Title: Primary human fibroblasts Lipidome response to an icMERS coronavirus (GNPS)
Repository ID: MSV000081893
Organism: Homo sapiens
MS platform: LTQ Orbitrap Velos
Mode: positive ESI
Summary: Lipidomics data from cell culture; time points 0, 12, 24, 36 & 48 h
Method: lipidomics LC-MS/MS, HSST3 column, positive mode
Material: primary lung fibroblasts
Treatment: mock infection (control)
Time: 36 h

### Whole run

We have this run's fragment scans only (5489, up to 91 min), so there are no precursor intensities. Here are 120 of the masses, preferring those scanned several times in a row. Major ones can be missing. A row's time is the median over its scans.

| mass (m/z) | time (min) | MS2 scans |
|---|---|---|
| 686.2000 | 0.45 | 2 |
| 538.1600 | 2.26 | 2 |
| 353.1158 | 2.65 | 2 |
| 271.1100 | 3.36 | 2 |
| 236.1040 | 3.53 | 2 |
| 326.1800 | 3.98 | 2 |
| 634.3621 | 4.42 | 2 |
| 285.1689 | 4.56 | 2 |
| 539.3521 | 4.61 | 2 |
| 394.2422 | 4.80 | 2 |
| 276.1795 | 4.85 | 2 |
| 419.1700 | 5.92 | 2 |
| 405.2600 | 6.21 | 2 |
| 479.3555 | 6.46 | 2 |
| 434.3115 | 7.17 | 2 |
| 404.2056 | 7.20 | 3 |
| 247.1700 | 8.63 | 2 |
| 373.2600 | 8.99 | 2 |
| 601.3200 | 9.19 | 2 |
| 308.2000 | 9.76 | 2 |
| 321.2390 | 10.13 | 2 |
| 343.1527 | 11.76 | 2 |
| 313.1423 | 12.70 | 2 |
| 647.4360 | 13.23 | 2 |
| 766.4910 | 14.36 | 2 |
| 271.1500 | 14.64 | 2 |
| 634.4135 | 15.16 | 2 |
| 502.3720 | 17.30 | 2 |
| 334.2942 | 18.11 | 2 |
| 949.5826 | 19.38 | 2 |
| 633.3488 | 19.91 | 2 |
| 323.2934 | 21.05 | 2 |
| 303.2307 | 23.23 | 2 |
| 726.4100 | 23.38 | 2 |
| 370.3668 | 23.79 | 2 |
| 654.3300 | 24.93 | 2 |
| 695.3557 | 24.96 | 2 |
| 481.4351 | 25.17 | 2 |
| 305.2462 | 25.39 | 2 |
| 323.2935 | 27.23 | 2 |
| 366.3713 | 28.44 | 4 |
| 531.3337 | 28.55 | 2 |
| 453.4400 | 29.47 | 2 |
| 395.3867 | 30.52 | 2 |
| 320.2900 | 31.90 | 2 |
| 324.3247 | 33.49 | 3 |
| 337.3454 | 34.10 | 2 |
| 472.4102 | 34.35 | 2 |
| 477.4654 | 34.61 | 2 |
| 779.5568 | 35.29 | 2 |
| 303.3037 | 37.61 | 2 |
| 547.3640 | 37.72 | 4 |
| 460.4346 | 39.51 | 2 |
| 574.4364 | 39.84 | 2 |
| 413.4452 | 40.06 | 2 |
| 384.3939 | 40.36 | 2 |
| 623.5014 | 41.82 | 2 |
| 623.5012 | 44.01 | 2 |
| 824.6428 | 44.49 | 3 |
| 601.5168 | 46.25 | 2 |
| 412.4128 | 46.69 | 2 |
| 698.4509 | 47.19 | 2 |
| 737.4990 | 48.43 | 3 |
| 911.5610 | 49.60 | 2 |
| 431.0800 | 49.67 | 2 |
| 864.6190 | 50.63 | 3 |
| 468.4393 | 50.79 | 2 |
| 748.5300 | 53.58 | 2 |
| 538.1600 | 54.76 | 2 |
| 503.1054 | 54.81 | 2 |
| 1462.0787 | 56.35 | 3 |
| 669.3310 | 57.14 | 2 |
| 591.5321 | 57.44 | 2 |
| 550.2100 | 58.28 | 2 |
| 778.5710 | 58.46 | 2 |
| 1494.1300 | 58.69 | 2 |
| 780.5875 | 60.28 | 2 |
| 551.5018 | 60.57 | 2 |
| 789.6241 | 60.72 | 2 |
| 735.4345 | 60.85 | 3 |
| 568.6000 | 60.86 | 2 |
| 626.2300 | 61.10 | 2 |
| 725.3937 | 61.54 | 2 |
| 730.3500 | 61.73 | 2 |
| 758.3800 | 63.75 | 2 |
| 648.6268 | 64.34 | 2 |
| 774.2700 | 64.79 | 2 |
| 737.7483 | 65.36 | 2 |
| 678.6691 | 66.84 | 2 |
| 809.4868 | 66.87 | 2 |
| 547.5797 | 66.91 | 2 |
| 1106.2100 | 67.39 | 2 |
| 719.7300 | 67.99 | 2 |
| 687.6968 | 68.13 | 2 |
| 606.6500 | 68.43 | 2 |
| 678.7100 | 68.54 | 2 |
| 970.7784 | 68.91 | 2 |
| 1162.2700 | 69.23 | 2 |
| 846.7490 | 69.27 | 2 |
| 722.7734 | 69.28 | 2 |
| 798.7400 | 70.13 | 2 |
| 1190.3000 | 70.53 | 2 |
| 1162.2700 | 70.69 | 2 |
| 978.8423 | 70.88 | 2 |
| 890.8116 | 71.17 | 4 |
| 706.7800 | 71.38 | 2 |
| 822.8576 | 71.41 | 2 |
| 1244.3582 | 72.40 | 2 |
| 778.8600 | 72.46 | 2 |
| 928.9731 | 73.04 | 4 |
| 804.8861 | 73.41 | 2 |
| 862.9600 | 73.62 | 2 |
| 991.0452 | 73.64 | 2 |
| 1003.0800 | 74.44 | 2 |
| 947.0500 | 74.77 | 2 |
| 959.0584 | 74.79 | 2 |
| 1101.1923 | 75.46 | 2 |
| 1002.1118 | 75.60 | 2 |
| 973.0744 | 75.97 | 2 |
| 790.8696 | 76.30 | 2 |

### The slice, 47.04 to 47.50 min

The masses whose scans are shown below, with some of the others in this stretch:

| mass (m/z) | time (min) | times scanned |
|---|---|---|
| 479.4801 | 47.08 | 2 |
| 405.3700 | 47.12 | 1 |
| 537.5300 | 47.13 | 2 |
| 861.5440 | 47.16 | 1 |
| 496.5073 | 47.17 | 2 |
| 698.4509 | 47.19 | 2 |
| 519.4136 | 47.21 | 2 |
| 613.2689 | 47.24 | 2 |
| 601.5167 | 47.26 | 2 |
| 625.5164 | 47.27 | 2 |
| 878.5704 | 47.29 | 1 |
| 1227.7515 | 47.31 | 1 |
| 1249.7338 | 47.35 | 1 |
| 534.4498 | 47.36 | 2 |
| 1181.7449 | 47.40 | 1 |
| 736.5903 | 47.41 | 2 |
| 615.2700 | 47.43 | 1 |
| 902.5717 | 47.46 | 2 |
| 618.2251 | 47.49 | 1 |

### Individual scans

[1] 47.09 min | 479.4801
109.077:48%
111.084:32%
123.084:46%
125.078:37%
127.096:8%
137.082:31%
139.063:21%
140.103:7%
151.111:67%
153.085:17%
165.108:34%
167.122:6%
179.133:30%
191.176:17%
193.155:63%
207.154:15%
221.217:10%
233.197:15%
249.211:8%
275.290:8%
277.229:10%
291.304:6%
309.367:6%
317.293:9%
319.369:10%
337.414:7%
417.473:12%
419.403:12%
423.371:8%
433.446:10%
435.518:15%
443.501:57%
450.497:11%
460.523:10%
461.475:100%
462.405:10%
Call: Peaks explained: 291.304 C21H39+, 151.111 C10H15O+. Ion formula probably C32H63O2+. Much of the strong signal is not assigned to this ion.

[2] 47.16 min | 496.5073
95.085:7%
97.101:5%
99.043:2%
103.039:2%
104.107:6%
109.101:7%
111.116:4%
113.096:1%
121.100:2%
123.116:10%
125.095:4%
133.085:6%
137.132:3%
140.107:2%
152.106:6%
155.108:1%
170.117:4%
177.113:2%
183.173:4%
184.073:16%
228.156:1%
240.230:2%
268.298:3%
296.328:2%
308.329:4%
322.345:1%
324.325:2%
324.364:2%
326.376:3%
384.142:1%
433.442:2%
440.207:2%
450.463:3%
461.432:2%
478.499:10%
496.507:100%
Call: Losses from the precursor: H2O to 478.499. Fragments with one fitting formula: 123.116 C9H15+, 109.101 C8H13+, 104.107 C5H14NO+, 97.101 C7H13+, 95.085 C7H11+. Often a marker: 104.107 (choline); isomers are possible.

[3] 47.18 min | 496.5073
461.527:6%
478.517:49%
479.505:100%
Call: Ion formula probably C32H66NO2+. Confidence 0.81. Likely class: Fatty Acyls.

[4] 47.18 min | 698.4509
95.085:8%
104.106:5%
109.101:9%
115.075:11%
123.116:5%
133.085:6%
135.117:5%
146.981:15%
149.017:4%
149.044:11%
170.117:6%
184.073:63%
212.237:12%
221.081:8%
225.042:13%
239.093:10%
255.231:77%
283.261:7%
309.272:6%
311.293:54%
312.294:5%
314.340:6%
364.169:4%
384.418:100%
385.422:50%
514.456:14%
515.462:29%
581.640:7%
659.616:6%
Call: Fragments with one fitting formula: 109.101 C8H13+, 104.106 C5H14NO+, 95.085 C7H11+.

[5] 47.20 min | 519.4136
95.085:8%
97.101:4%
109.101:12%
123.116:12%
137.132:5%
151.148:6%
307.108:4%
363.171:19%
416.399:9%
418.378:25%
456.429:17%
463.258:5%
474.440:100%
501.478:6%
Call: Fragments with one fitting formula: 151.148 C11H19+, 137.132 C10H17+, 123.116 C9H15+, 109.101 C8H13+, 95.085 C7H11+.

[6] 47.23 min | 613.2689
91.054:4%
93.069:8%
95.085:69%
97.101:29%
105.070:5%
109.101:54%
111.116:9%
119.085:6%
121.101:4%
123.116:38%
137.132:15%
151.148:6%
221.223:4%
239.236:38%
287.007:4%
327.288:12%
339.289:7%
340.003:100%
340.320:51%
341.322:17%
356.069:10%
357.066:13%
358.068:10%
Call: Fragments with one fitting formula: 137.132 C10H17+, 123.116 C9H15+, 109.101 C8H13+, 97.101 C7H13+, 95.085 C7H11+.

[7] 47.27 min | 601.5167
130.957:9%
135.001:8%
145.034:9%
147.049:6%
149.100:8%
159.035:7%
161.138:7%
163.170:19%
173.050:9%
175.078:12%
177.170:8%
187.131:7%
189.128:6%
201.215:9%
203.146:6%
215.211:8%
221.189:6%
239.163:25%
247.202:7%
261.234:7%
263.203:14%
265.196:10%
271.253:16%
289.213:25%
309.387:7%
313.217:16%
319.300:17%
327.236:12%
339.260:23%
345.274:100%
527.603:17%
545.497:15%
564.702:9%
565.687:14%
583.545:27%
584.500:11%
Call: Assigned product ions: 319.300 C22H39O+, 239.163 C14H23O3+. Ion formula probably C39H69O4+. Much of the strong signal is not assigned to this ion.

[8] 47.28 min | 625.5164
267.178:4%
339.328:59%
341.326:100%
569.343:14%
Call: Composition C41H69O4+; not identified further. This scan alone may not settle the call. Much of the strong signal is not assigned to this ion.

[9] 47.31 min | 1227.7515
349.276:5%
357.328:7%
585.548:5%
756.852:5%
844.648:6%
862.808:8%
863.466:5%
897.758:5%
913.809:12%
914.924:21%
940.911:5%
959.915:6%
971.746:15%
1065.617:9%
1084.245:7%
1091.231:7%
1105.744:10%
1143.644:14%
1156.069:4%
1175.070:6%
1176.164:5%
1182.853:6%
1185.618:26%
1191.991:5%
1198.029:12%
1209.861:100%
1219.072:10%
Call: Ion formula probably C60H111N2O23+. Another ion of the same compound would help confirm this. Much of the strong signal is not assigned to this ion.

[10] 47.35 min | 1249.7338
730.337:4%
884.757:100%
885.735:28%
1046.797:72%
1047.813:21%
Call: Tentatively CCCCCCCCCCCCCC=CC(O)C(COC1OC(CO)C(OC2OC(CO)C(OC3OC(CO)C(O)C(O)C3NC(C)=O)C(OC3OC(CO)C(O)C(O)C3O)C2O)C(O)C1O)NC(=O)CCCCCCCCCCCCCCC or a related isomer (C60H110N2O23, [M+Na]+). Confidence 0.52. Likely class: Sphingolipids. This scan alone may not settle the call.

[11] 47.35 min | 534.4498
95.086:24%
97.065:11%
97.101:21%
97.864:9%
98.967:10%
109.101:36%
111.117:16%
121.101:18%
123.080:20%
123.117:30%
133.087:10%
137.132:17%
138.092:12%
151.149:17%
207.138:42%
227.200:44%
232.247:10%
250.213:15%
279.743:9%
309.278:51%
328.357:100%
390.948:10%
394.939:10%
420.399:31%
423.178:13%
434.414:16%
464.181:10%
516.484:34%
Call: Ion formula probably C33H60NO4+. This scan alone may not settle the call. Confidence 0.74.

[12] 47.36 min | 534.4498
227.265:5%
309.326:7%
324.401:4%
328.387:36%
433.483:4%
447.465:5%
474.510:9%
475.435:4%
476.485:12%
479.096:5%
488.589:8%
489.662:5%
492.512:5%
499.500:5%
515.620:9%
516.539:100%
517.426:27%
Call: Ion formula probably C33H60NO4+. This scan alone may not settle the call.

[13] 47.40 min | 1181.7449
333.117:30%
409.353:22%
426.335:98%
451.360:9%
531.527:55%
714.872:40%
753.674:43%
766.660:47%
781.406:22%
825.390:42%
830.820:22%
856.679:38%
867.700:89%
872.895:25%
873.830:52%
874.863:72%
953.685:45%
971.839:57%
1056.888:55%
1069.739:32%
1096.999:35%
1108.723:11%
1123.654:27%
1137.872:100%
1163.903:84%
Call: Ion formula probably C59H109N2O21+. This scan alone may not settle the call.

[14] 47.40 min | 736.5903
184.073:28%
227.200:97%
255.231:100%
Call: Ion C40H82NO10+, likely [M+NH4]+ of C40H78O10; structure open. This scan alone may not settle the call. Confidence 0.87.
Ranked candidates for C40H78O10 [M+NH4]+:
- 15% CCCCCCCCCCCCCC(=O)OCCOCCOCCOCCOCCOCCOCCOC(=O)CCCCCCCCCCC (in silico)
- 85% not listed

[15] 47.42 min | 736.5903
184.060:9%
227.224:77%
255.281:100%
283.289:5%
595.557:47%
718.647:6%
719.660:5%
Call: Composition C40H82NO10+; not identified further. This scan alone may not settle the call.

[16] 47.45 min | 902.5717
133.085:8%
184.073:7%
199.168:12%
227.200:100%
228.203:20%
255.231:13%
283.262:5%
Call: Probably PI 38:5, C47H81O13P, as [M+NH4]+. Another ion of the same compound would help confirm this. Confidence 0.71.

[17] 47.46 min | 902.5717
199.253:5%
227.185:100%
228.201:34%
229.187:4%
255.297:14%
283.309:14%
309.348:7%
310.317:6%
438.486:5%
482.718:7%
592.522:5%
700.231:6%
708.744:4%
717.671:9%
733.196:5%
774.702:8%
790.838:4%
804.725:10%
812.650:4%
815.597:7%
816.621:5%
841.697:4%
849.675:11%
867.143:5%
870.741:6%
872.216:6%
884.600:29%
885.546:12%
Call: Ion formula probably C47H85NO13P+. Another ion of the same compound would help confirm this. Much of the strong signal is not assigned to this ion.

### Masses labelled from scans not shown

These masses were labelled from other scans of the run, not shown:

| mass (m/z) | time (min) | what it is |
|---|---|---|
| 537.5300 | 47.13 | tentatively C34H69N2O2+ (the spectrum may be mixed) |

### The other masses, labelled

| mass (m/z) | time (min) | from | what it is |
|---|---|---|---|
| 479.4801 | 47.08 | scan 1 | tentatively C32H63O2+ (the spectrum may be mixed) |
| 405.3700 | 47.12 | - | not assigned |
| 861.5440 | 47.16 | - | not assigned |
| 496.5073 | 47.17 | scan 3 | tentatively C32H66NO2+ |
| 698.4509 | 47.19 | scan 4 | not assigned |
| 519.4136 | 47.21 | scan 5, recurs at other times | not assigned (perhaps background, or a peak's tail) |
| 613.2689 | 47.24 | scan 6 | not assigned |
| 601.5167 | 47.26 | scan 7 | tentatively C39H69O4+ (the spectrum may be mixed) |
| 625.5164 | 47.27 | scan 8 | probably C41H69O4+ (the spectrum may be mixed) |
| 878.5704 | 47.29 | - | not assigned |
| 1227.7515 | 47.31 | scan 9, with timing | probably [M+H]+ of the molecule that gives 1249.7338 (C60H110N2O23) |
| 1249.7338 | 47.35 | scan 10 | tentatively CCCCCCCCCCCCCC=CC(O)C(COC1OC(CO)C(OC2OC(CO)C(OC3OC(CO)C(O)C(O)C3NC(C)=O)C(OC3OC(CO)C(O)C(O)C3O)C2O)C(O)C1O)NC(=O)CCCCCCCCCCCCCCC or an isomer, C60H110N2O23 [M+Na]+ |
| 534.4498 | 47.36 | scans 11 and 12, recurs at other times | tentatively C33H60NO4+ (perhaps background, or a peak's tail) |
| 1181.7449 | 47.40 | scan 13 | tentatively C59H109N2O21+ |
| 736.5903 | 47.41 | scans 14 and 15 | probably C40H78O10 [M+NH4]+ |
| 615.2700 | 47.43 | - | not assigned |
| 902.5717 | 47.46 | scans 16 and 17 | likely PI 38:5, C47H81O13P [M+NH4]+ |
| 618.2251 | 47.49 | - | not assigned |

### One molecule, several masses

- At 47.35 min, 2 masses probably come from one molecule, tentatively CCCCCCCCCCCCCC=CC(O)C(COC1OC(CO)C(OC2OC(CO)C(OC3OC(CO)C(O)C(O)C3NC(C)=O)C(OC3OC(CO)C(O)C(O)C3O)C2O)C(O)C1O)NC(=O)CCCCCCCCCCCCCCC or an isomer (C60H110N2O23): 1249.7338 [M+Na]+ and 1227.7515 [M+H]+.